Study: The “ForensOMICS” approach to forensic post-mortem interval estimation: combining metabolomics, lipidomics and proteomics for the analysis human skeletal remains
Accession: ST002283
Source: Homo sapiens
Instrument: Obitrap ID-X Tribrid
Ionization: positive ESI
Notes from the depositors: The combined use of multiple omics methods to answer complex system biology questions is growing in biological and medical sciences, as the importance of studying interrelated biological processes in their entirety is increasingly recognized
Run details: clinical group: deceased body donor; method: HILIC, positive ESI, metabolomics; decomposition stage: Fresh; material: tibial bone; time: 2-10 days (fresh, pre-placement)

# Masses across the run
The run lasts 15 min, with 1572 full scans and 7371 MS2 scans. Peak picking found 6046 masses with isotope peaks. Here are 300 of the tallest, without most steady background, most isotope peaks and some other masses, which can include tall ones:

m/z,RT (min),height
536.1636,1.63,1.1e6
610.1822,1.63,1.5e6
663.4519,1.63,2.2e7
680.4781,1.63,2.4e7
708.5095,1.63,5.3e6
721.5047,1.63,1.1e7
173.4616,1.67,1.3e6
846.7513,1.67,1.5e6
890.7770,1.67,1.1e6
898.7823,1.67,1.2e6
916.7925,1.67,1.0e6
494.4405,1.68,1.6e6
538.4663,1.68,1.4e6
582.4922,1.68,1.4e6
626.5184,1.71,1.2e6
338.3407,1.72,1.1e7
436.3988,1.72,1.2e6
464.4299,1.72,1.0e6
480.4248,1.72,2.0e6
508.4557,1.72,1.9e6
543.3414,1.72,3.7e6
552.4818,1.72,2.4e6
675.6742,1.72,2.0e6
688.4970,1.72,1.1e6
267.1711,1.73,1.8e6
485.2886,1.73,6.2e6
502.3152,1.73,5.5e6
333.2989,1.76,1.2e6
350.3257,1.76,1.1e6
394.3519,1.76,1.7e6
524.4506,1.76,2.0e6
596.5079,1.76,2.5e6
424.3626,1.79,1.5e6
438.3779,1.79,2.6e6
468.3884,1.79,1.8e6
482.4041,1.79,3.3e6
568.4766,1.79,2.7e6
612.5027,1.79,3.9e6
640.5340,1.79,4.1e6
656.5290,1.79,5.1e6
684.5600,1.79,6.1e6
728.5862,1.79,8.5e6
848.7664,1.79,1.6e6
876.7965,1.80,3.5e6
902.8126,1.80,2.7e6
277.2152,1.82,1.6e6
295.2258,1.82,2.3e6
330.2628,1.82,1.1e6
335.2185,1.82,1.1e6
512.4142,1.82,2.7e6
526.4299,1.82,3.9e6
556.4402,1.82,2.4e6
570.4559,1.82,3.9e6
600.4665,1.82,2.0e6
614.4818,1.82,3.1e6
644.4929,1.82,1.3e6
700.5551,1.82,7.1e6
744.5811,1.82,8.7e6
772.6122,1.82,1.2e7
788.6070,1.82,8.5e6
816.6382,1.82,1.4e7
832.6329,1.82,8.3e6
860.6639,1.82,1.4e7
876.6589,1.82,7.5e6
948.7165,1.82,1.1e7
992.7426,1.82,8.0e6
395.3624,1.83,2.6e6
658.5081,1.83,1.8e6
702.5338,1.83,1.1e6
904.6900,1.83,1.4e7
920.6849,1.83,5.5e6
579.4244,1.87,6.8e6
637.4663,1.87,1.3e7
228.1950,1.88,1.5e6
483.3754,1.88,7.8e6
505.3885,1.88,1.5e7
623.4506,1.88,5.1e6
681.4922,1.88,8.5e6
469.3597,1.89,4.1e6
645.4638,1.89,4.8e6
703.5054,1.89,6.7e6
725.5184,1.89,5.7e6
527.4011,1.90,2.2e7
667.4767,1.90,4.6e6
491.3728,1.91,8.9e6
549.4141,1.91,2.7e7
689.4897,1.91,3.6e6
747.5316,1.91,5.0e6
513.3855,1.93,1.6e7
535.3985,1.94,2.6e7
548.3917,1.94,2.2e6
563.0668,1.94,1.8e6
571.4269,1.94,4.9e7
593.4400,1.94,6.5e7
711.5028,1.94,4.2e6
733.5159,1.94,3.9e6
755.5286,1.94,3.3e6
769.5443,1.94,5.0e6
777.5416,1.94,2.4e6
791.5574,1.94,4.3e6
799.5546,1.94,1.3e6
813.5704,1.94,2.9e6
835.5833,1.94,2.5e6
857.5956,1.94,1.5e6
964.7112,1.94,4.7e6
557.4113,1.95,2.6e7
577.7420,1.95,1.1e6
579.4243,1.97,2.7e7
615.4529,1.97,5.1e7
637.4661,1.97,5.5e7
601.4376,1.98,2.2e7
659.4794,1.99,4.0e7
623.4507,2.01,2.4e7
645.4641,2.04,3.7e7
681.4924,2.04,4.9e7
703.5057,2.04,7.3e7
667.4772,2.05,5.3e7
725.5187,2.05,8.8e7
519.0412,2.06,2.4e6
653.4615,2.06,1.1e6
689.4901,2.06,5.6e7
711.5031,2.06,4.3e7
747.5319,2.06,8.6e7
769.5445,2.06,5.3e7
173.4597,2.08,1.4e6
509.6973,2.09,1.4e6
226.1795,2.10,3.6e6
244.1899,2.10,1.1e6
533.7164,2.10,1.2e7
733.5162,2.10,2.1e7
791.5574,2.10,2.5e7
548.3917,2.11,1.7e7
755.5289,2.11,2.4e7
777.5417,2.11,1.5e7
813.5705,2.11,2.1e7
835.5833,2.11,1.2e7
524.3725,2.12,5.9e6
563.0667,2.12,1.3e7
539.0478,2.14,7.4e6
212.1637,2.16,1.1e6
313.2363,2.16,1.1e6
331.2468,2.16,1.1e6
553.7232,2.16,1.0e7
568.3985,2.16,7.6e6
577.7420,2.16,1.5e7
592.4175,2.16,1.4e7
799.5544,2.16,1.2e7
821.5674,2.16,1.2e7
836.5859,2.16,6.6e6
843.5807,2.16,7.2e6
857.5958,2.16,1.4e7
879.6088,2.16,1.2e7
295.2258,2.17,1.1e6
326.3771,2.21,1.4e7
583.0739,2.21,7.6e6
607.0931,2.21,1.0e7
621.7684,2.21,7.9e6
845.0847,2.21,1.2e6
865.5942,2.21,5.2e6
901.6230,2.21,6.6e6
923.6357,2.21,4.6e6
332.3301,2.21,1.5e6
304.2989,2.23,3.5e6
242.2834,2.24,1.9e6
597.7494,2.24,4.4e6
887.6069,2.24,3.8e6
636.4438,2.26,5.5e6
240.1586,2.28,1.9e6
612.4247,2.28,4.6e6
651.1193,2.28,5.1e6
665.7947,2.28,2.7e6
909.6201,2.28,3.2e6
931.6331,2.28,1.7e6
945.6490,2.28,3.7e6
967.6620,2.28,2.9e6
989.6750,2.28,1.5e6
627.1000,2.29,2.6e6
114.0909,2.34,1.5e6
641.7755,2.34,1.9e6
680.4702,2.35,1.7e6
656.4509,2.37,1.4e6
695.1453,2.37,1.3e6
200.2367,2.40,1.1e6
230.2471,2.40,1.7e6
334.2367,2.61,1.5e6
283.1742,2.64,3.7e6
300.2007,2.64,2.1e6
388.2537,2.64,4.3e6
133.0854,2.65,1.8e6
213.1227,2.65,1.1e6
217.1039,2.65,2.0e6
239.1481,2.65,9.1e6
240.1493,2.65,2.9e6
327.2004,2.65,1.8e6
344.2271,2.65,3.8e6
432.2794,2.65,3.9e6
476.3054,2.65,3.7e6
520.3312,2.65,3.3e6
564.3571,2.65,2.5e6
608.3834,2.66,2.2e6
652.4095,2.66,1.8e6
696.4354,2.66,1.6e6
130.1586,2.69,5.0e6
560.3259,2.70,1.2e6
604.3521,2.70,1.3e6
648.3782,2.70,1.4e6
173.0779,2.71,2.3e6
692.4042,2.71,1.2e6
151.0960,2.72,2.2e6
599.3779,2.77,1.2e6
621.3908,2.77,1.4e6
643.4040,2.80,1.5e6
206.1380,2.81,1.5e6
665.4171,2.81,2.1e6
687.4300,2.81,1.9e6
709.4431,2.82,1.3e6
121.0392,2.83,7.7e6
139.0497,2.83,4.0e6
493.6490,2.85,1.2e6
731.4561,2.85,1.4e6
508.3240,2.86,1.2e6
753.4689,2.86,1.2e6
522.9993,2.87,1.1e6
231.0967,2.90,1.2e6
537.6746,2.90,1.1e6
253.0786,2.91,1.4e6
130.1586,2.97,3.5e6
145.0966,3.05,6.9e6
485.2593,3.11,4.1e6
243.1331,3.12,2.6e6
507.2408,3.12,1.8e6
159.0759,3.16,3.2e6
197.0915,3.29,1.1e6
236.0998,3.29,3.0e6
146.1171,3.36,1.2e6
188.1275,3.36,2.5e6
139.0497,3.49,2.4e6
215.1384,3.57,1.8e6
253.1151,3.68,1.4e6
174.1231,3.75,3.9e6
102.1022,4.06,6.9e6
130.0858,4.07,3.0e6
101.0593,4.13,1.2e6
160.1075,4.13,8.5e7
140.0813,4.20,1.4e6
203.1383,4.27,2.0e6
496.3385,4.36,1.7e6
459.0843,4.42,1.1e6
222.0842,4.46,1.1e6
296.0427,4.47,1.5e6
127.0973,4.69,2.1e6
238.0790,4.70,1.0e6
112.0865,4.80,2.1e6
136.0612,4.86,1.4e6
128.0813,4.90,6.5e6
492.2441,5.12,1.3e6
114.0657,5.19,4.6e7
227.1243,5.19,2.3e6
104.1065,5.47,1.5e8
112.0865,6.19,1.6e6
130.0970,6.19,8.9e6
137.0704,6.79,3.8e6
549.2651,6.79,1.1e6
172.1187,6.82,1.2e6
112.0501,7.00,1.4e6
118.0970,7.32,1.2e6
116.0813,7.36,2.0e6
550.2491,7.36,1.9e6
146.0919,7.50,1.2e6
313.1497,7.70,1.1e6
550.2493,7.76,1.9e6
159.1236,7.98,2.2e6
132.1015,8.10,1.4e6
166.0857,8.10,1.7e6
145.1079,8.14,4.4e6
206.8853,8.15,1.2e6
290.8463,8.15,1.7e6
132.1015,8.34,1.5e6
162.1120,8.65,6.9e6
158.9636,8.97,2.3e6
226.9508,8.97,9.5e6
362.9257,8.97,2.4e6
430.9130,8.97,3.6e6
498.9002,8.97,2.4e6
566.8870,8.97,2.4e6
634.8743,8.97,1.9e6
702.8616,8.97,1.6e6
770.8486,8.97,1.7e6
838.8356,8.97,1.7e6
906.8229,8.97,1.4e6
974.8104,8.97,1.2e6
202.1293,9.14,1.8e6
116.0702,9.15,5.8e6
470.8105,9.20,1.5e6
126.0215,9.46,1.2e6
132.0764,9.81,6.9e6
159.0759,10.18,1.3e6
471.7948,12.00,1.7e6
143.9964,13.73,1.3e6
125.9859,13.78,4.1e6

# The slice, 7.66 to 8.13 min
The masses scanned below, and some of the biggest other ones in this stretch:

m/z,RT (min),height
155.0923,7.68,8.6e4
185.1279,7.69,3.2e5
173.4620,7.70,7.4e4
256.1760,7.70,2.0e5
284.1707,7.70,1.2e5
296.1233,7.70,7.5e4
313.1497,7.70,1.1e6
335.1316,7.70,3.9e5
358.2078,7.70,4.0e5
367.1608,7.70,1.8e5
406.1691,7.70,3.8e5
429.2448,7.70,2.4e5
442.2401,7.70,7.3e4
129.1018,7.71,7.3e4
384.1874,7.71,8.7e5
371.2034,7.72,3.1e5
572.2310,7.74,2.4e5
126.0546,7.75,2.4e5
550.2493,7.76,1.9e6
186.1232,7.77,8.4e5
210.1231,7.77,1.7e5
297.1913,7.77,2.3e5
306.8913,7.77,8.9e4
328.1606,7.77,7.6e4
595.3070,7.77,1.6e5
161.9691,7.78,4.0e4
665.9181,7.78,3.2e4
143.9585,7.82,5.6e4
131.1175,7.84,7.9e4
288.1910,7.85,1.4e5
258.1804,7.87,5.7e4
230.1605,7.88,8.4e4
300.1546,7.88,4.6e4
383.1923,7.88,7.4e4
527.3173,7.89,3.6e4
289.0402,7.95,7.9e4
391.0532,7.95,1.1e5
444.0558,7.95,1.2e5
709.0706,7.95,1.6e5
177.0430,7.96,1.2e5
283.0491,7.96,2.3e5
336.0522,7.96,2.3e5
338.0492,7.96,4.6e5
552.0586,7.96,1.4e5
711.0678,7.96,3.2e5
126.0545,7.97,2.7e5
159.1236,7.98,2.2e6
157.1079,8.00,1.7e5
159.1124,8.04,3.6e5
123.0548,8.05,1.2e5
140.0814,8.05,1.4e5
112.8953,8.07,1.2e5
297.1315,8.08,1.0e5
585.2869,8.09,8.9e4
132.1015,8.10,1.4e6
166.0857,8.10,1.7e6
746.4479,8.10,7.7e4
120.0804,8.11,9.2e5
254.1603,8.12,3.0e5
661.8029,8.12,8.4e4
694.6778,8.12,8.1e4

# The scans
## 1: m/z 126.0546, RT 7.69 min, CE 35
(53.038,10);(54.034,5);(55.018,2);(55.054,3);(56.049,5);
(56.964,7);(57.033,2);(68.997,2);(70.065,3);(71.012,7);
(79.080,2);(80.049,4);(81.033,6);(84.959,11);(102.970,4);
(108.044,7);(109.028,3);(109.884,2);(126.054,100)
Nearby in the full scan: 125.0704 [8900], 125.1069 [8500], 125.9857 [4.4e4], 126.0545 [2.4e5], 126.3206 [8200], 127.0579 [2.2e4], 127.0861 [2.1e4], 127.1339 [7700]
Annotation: Ion C6H8NO2+, likely [M+H]+ of C6H7NO2; structure open. (p = 0.80).
Possible structures for C6H7NO2 [M+H]+ (probability):
  7-methyl-4H-1,4-oxazepin-5-one, CC1=CC(=O)NC=CO1 (9%)
  2-methyl-4H-1,4-oxazepin-5-one, CC1=CNC(=O)C=CO1 (6%)
  Cc1occc(=O)c1N (in silico) (4%)
  2-methyl-1,4-oxazepin-6-ol, CC1=CN=CC(O)=CO1 (3%)
  Cc1c(N)occc1=O (in silico) (3%)
  not listed (75%)
Fragment ions:
  126.054: precursor
  109.028: C6H5O2+ loss of NH3
  108.044: C6H6NO+ loss of H2O
  81.033: C5H5O+ loss of CH3NO
  80.049: C5H6N+ loss of CH2O2
  71.012: C3H3O2+ loss of C3H5N
  70.065: C4H8N+ loss of C2O2
  68.997: C3HO2+ loss of C3H7N
  57.033: C3H5O+ loss of C3H3NO
  56.049: C3H6N+ loss of C3H2O2
  55.054: C4H7+ loss of C2HNO2
  55.018: C3H3O+ loss of C3H5NO
  54.034: C3H4N+ loss of C3H4O2
  53.038: C4H5+ loss of C2H3NO2

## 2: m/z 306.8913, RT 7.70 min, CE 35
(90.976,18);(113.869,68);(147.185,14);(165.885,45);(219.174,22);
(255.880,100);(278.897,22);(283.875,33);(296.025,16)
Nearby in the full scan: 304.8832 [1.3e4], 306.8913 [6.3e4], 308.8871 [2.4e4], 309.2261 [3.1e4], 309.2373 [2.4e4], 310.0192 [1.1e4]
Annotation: Likely inorganic or metal-containing ion. (p = 0.80)

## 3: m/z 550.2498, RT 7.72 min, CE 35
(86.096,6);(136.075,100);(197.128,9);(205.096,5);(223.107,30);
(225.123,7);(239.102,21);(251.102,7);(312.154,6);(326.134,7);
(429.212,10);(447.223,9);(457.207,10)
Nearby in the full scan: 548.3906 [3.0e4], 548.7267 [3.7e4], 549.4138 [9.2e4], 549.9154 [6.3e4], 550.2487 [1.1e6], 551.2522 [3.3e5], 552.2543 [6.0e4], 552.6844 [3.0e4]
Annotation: Ion C25H36N5O9+, likely [M+H]+ of C25H35N5O9; structure open. (p = 0.99).
Possible structures for C25H35N5O9 [M+H]+ (probability):
  CC(C)CC(NC(=O)C1CCC(=O)N1)C(=O)NC(CO)C(=O)NC(Cc1ccc(O)cc1)C(=O)NCC(=O)O (in silico) (12%)
  CCC(C)C(NC(=O)C1CCC(=O)N1)C(=O)NC(CO)C(=O)NC(Cc1ccc(O)cc1)C(=O)NCC(=O)O (in silico) (4%)
  not listed (84%)
Fragment ions:
  457.207: C23H29N4O6+ loss of C2H7NO3
  326.134: C14H20N3O6+
  312.154: C14H22N3O5+
  251.102: C12H15N2O4+
  239.102: C11H15N2O4+
  225.123: C11H17N2O3+
  223.107: C11H15N2O3+
  205.096: C11H13N2O2+
  197.128: C10H17N2O2+
  136.075: C8H10NO+
  86.096: C5H12N+

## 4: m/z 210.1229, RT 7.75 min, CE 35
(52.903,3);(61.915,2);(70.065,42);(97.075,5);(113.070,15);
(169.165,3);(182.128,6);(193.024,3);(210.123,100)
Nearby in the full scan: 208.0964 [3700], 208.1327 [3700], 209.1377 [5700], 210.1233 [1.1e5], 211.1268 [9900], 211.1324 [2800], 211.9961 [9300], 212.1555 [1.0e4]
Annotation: Ion C10H16N3O2+, likely [M+H]+ of C10H15N3O2; structure open. (p = 0.87).
Fragment ions:
  210.123: precursor
  182.128: C9H16N3O+ loss of CO
  113.070: C5H9N2O+ loss of C5H7NO
  97.075: C5H9N2+
  70.065: C4H8N+

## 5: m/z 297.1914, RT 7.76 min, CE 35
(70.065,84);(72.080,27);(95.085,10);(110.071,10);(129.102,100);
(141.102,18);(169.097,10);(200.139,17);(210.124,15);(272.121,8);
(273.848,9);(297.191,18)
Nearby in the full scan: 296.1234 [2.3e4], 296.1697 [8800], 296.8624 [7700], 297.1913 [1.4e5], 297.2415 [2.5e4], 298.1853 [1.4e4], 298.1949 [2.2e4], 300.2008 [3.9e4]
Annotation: Ion C14H25N4O3+, likely [M+H]+ of C14H24N4O3; structure open. (p = 0.98). Class: Carboxylic acids and derivatives.
Fragment ions:
  297.191: precursor
  210.124: C12H18O3+•
  200.139: C9H18N3O2+ loss of C5H7NO
  169.097: C8H13N2O2+
  141.102: C7H13N2O+
  129.102: C6H13N2O+
  110.071: C5H8N3+
  95.085: C7H11+
  72.080: C4H10N+
  70.065: C4H8N+

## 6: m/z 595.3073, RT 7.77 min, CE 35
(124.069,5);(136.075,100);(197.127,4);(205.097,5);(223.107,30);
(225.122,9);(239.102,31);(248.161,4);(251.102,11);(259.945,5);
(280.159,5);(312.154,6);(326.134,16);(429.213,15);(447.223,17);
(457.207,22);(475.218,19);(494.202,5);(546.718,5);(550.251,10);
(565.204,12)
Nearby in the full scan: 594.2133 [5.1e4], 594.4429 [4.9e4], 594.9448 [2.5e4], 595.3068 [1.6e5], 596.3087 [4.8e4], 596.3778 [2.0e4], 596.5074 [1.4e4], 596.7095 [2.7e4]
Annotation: Ion C27H43N6O9+, likely [M+NH4]+ of C27H39N5O9; structure open. (p = 0.97). Class: Polypeptides.
Fragment ions:
  326.134: C14H20N3O6+
  312.154: C14H22N3O5+
  225.122: C11H17N2O3+
  223.107: C11H15N2O3+
  197.127: C10H17N2O2+
  136.075: C8H10NO+

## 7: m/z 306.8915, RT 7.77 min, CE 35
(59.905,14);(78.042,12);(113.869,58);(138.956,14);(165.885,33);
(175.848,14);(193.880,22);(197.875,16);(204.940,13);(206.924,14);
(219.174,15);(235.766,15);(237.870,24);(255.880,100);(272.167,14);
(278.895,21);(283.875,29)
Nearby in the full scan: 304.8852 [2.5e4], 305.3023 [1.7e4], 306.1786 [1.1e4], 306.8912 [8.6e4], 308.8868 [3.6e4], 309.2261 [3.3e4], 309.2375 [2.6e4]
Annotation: Likely inorganic or metal-containing ion. (p = 0.80)

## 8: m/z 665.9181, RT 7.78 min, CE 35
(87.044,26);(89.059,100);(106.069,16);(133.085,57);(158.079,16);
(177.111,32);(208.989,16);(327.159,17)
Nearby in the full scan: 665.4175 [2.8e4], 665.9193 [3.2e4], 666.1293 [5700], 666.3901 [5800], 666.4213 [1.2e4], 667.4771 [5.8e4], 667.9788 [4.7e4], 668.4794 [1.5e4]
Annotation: Formula: undetermined. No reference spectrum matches. The spectrum may be mixed.

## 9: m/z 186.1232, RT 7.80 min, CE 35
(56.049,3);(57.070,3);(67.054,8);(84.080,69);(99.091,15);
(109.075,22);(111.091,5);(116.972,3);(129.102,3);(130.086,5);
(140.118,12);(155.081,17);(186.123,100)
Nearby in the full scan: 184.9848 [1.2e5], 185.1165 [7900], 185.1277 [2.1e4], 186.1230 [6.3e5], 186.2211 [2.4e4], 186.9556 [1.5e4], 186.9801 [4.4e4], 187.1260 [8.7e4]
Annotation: Composition C8H16N3O2+; not identified further. (p = 0.99).
Fragment ions:
  186.123: precursor
  155.081: C7H11N2O2+ loss of CH5N
  140.118: C7H14N3+ loss of CH2O2
  130.086: C6H12NO2+ loss of C2H4N2
  129.102: C6H13N2O+ loss of C2H3NO
  111.091: C6H11N2+ loss of C2H5NO2
  109.075: C6H9N2+ loss of C2H7NO2
  99.091: C5H11N2+ loss of C3H5NO2
  84.080: C5H10N+
  67.054: C5H7+
  57.070: C4H9+
  56.049: C3H6N+

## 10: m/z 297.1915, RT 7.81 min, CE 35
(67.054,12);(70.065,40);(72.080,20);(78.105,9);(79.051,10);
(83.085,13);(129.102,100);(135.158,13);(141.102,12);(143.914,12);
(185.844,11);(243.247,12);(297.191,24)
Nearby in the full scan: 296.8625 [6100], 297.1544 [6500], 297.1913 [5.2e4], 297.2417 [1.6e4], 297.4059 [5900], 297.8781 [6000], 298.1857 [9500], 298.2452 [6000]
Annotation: Ion C14H25N4O3+, likely [M+H]+ of C14H24N4O3; structure open. (p = 0.93).
Fragment ions:
  297.191: precursor
  141.102: C7H13N2O+
  129.102: C6H13N2O+
  83.085: C6H11+
  72.080: C4H10N+
  70.065: C4H8N+
  67.054: C5H7+

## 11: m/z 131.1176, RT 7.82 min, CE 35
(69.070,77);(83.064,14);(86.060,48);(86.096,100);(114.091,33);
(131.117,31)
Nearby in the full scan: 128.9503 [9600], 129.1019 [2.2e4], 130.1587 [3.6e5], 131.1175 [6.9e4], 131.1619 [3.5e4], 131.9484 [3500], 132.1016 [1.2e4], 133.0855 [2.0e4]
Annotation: Ion C6H15N2O+, likely [M+H]+ of C6H14N2O; structure open. (p = 0.90).
Possible structures for C6H14N2O [M+H]+ (probability):
  N-(5-aminopentyl)formamide, NCCCCCNC=O (34%)
  not listed (66%)
Fragment ions:
  131.117: precursor
  114.091: C6H12NO+ loss of NH3
  86.096: C5H12N+ loss of CH3NO
  86.060: C4H8NO+ loss of C2H7N
  69.070: C5H9+ loss of CH6N2O

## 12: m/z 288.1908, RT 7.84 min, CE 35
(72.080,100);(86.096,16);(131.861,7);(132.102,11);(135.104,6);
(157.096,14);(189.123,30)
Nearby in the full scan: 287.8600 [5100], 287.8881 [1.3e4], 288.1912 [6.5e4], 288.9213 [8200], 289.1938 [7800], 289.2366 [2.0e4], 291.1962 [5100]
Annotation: Ion C13H26N3O4+, likely [M+H]+ of C13H25N3O4; structure open. (p = 0.97).
Possible structures for C13H25N3O4 [M+H]+ (probability):
  Val-Gly-Ile, CCC(C)C(NC(=O)CNC(=O)C(N)C(C)C)C(=O)O (36%)
  Val-Gly-Leu, CC(C)CC(NC(=O)CNC(=O)C(N)C(C)C)C(=O)O (9%)
  not listed (55%)
Fragment ions:
  189.123: C8H17N2O3+ loss of C5H9NO
  157.096: C7H13N2O2+
  132.102: C6H14NO2+
  86.096: C5H12N+
  72.080: C4H10N+

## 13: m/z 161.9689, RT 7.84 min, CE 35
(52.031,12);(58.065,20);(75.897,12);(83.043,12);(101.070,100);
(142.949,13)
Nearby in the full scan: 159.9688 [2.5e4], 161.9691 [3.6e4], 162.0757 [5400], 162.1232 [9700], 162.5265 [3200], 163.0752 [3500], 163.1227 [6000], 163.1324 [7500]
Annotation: Formula: undetermined. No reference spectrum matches.

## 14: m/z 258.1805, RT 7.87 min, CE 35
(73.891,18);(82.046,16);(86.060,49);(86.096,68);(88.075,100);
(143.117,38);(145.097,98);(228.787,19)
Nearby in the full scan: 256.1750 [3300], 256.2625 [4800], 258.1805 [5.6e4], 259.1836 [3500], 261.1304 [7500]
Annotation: Ion C12H24N3O3+, likely [M+H]+ of C12H23N3O3; structure open. (p = 0.92). Class: Carboxylic acids and derivatives.
Possible structures for C12H23N3O3 [M+H]+ (probability):
  CC(C)CC(N)C(=O)NCC(=O)N1CCOCC1 (in silico) (14%)
  2-amino-3-methyl-N-(2-morpholin-4-yl-2-oxoethyl)pentanamide, CCC(C)C(N)C(=O)NCC(=O)N1CCOCC1 (4%)
  not listed (82%)
Fragment ions:
  145.097: C6H13N2O2+
  143.117: C7H15N2O+
  88.075: C4H10NO+
  86.096: C5H12N+
  86.060: C4H8NO+

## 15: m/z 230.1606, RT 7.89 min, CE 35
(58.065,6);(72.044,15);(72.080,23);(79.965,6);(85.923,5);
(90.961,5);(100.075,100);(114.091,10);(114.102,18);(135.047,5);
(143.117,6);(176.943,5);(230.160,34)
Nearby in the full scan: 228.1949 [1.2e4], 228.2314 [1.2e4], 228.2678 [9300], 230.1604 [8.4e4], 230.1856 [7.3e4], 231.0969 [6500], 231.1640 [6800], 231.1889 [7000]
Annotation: Ion C9H20N5O2+, likely [M+H]+ of C9H19N5O2; structure open. (p = 0.75).
Possible structures for C9H19N5O2 [M+H]+ (probability):
  CC(=O)NCC(=O)NCCCCNC(=N)N (in silico) (9%)
  CC(NC=O)C(=O)NCCCCNC(=N)N (in silico) (4%)
  CCNC(=O)C(=O)NCCCCNC(=N)N (in silico) (3%)
  not listed (84%)
Fragment ions:
  230.160: precursor
  143.117: C7H15N2O+ loss of C2H5N3O
  114.102: C5H12N3+
  114.091: C6H12NO+
  100.075: C5H10NO+
  72.080: C4H10N+
  72.044: C3H6NO+
  58.065: C3H8N+

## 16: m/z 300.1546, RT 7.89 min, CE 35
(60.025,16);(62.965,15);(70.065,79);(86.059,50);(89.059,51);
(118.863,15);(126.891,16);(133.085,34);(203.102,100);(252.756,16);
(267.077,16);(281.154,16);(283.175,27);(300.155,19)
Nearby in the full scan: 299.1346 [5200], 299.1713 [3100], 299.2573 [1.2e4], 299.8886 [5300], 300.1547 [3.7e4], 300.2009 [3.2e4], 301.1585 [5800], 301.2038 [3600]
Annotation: Ion C13H22N3O5+, likely [M+H]+ of C13H21N3O5; structure open. (p = 0.96).
Fragment ions:
  300.155: precursor
  203.102: C8H15N2O4+ loss of C5H7NO
  133.085: C6H13O3+
  89.059: C4H9O2+
  86.059: C4H8NO+
  70.065: C4H8N+

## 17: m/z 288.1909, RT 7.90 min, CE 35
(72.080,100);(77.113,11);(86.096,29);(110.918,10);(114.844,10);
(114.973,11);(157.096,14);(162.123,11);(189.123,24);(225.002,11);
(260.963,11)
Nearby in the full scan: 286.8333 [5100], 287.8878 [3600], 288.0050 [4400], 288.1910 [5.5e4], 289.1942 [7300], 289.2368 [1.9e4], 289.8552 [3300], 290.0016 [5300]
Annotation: Composition C13H26N3O4+; not identified further. (p = 0.93).
Possible structures for C13H25N3O4 [M+H]+ (probability):
  Val-Gly-Leu, CC(C)CC(NC(=O)CNC(=O)C(N)C(C)C)C(=O)O (20%)
  Val-Gly-Ile, CCC(C)C(NC(=O)CNC(=O)C(N)C(C)C)C(=O)O (9%)
  Ile-Val-Gly, CCC(C)C(N)C(=O)NC(C(=O)NCC(=O)O)C(C)C (6%)
  Val-Ile-Gly, CCC(C)C(NC(=O)C(N)C(C)C)C(=O)NCC(=O)O (6%)
  CCCC(NC(=O)CN)C(=O)NC(C(=O)O)C(C)CC (in silico) (3%)
  not listed (56%)
Fragment ions:
  189.123: C8H17N2O3+ loss of C5H9NO
  162.123: C6H16N3O2+
  157.096: C7H13N2O2+
  86.096: C5H12N+
  72.080: C4H10N+

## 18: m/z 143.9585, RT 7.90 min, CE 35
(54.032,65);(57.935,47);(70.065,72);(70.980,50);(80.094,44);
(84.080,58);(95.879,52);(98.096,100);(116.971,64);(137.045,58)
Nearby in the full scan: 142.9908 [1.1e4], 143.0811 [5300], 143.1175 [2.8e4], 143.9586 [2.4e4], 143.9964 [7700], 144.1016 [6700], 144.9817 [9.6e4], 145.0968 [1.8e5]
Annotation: Likely inorganic or metal-containing ion. A better scan would help confirm this. (p = 0.78)

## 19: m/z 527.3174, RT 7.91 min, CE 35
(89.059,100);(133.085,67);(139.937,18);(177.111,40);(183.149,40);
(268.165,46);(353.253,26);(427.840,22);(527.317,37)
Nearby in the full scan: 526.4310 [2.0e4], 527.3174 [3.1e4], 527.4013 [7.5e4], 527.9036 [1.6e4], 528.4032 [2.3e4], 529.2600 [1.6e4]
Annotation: Formula: undetermined. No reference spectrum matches. The spectrum may be mixed.

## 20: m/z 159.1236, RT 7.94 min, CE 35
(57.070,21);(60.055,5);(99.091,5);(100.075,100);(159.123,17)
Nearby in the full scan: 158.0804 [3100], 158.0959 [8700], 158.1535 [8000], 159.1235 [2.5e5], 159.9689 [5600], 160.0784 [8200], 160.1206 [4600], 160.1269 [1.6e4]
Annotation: Ion C6H15N4O+, likely [M+H]+ of C6H14N4O; structure open. (p = 0.99).
Fragment ions:
  159.123: precursor
  100.075: C5H10NO+ loss of CH5N3
  99.091: C5H11N2+ loss of CH4N2O
  57.070: C4H9+

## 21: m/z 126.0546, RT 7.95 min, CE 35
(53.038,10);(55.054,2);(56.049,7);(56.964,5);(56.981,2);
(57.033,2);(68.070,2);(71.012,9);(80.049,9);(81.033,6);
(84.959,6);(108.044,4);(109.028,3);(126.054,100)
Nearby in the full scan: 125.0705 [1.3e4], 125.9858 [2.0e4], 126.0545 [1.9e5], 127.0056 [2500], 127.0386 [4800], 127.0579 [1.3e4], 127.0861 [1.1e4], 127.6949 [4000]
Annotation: Ion C6H8NO2+, likely [M+H]+ of C6H7NO2; structure open. (p = 0.93).
Possible structures for C6H7NO2 [M+H]+ (probability):
  2-methyl-4H-1,4-oxazepin-5-one, CC1=CNC(=O)C=CO1 (5%)
  Cc1c[nH]c(=O)cc1O (4%)
  4-hydroxy-3-methyl-1H-pyridin-2-one, Cc1c(O)cc[nH]c1=O (3%)
  not listed (88%)
Fragment ions:
  126.054: precursor
  109.028: C6H5O2+ loss of NH3
  108.044: C6H6NO+ loss of H2O
  81.033: C5H5O+ loss of CH3NO
  80.049: C5H6N+ loss of CH2O2
  71.012: C3H3O2+ loss of C3H5N
  57.033: C3H5O+ loss of C3H3NO
  56.049: C3H6N+ loss of C3H2O2
  55.054: C4H7+ loss of C2HNO2
  53.038: C4H5+ loss of C2H3NO2

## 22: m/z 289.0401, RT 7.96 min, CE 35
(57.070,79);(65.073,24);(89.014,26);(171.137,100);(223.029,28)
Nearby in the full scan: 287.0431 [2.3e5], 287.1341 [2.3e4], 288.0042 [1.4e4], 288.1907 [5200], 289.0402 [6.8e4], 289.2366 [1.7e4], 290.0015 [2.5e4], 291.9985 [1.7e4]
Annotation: Formula: undetermined. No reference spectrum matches.

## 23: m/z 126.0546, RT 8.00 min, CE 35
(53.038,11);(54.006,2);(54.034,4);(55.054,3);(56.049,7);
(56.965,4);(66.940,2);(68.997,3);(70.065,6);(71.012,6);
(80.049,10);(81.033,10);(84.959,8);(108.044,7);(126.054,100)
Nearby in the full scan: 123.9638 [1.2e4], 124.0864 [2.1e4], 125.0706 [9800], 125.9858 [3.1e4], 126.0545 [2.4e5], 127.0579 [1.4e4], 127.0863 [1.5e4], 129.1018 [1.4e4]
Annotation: Ion C6H8NO2+, likely [M+H]+ of C6H7NO2; structure open. (p = 0.77).
Possible structures for C6H7NO2 [M+H]+ (probability):
  2-methyl-4H-1,4-oxazepin-5-one, CC1=CNC(=O)C=CO1 (5%)
  5-hydroxy-2-methyl-3H-pyridin-4-one, CC1=NC=C(O)C(=O)C1 (4%)
  5-hydroxy-6-methyl-3H-pyridin-4-one, CC1=C(O)C(=O)CC=N1 (3%)
  not listed (88%)
Fragment ions:
  126.054: precursor
  108.044: C6H6NO+ loss of H2O
  81.033: C5H5O+ loss of CH3NO
  80.049: C5H6N+ loss of CH2O2
  71.012: C3H3O2+ loss of C3H5N
  70.065: C4H8N+ loss of C2O2
  68.997: C3HO2+ loss of C3H7N
  56.049: C3H6N+ loss of C3H2O2
  55.054: C4H7+ loss of C2HNO2
  54.034: C3H4N+ loss of C3H4O2
  53.038: C4H5+ loss of C2H3NO2

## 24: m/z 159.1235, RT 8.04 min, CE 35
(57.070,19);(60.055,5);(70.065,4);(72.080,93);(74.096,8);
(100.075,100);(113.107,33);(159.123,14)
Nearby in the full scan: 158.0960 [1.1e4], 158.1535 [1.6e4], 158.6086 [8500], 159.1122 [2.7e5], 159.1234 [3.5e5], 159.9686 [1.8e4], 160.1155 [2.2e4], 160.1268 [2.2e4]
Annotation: Ion C6H15N4O+, likely [M+H]+ of C6H14N4O; structure open. (p = 0.97).
Fragment ions:
  159.123: precursor
  100.075: C5H10NO+ loss of CH5N3
  74.096: C4H12N+ loss of C2H3N3O
  72.080: C4H10N+ loss of C2H5N3O
  70.065: C4H8N+ loss of C2H7N3O
  57.070: C4H9+

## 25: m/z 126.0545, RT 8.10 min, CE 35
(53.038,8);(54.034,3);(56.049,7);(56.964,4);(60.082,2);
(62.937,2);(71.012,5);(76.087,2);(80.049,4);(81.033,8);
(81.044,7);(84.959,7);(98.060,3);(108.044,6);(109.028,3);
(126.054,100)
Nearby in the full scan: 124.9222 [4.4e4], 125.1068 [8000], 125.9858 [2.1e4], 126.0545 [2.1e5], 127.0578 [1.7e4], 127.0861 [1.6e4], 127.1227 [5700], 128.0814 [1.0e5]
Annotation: Ion C6H8NO2+, likely [M+H]+ of C6H7NO2; structure open. (p = 0.91).
Possible structures for C6H7NO2 [M+H]+ (probability):
  2-methyl-4H-1,4-oxazepin-5-one, CC1=CNC(=O)C=CO1 (8%)
  Cc1c[nH]c(=O)cc1O (7%)
  2H-oxazocin-6-ol, Oc1ccc[nH]occ1 (4%)
  4-hydroxy-2-methyl-3H-pyridin-6-one, CC1=NC(=O)C=C(O)C1 (4%)
  not listed (77%)
Fragment ions:
  126.054: precursor
  109.028: C6H5O2+ loss of NH3
  108.044: C6H6NO+ loss of H2O
  98.060: C5H8NO+ loss of CO
  81.033: C5H5O+ loss of CH3NO
  80.049: C5H6N+ loss of CH2O2
  71.012: C3H3O2+ loss of C3H5N
  56.049: C3H6N+ loss of C3H2O2
  54.034: C3H4N+ loss of C3H4O2
  53.038: C4H5+ loss of C2H3NO2

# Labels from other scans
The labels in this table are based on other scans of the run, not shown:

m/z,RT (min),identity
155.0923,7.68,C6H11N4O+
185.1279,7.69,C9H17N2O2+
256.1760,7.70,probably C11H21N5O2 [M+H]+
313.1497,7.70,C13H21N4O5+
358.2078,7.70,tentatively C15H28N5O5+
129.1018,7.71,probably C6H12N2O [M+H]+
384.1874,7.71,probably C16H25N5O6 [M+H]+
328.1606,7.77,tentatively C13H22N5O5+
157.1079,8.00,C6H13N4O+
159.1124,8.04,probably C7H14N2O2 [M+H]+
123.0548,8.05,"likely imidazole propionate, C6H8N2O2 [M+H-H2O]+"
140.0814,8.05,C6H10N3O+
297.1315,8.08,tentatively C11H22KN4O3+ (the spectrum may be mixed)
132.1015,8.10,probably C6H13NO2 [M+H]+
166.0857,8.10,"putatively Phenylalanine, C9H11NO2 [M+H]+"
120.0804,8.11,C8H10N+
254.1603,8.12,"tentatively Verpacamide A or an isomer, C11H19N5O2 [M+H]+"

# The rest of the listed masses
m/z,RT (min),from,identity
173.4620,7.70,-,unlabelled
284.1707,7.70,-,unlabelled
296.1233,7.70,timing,probably [M+H-NH3]+ of the molecule that gives 313.1497 (C13H20N4O5)
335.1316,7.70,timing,probably [M+Na]+ of the molecule that gives 313.1497 (C13H20N4O5)
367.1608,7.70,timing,probably [M+H-NH3]+ of the molecule that gives 384.1874 (C16H25N5O6)
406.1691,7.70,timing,probably [M+Na]+ of the molecule that gives 384.1874 (C16H25N5O6)
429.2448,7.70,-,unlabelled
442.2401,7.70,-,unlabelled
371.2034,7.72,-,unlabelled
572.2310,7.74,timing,probably [M+Na]+ of the molecule that gives 550.2493 (C25H35N5O9)
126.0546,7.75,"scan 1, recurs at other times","probably C6H7NO2 [M+H]+ (perhaps background, or a peak's tail)"
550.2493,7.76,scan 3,probably C25H35N5O9 [M+H]+
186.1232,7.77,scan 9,C8H16N3O2+
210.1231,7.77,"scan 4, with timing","C10H16N3O2+, probably an in-source fragment of the molecule that gives 297.1913 (C14H24N4O3)"
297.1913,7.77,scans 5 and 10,probably C14H24N4O3 [M+H]+
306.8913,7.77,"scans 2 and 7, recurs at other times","probably an inorganic or metal-containing ion (perhaps background, or a peak's tail)"
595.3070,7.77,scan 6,probably C27H39N5O9 [M+NH4]+
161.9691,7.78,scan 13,unlabelled
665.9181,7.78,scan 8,unlabelled
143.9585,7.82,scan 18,probably an inorganic or metal-containing ion
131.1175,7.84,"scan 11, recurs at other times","probably C6H14N2O [M+H]+ (perhaps background, or a peak's tail)"
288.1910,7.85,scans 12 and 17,probably C13H25N3O4 [M+H]+
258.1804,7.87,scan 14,probably C12H23N3O3 [M+H]+
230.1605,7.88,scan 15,probably C9H19N5O2 [M+H]+
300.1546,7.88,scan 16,probably C13H21N3O5 [M+H]+
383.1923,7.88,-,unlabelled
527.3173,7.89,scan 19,unlabelled
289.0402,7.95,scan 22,unlabelled
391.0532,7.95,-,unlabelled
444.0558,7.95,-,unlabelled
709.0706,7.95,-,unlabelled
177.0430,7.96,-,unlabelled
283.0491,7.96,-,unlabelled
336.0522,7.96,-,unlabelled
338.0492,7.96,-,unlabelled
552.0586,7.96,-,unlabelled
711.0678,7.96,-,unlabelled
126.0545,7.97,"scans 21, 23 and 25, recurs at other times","probably C6H7NO2 [M+H]+ (perhaps background, or a peak's tail)"
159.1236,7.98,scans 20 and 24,probably C6H14N4O [M+H]+
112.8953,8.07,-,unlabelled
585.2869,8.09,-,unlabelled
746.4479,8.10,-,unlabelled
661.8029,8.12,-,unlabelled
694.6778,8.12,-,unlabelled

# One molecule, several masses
- At 7.70 min, 3 masses probably come from one molecule, C13H20N4O5: 313.1497 [M+H]+, 335.1316 [M+Na]+ and 296.1233 [M+H-NH3]+.
- At 7.71 min, 3 masses probably come from one molecule, C16H25N5O6: 384.1874 [M+H]+, 406.1691 [M+Na]+ and 367.1608 [M+H-NH3]+.
- At 7.76 min, 2 masses probably come from one molecule, C25H35N5O9: 550.2493 [M+H]+ and 572.2310 [M+Na]+.
- At 7.77 min, 2 masses probably come from one molecule, C14H24N4O3: 297.1913 [M+H]+ and 210.1231 fragment.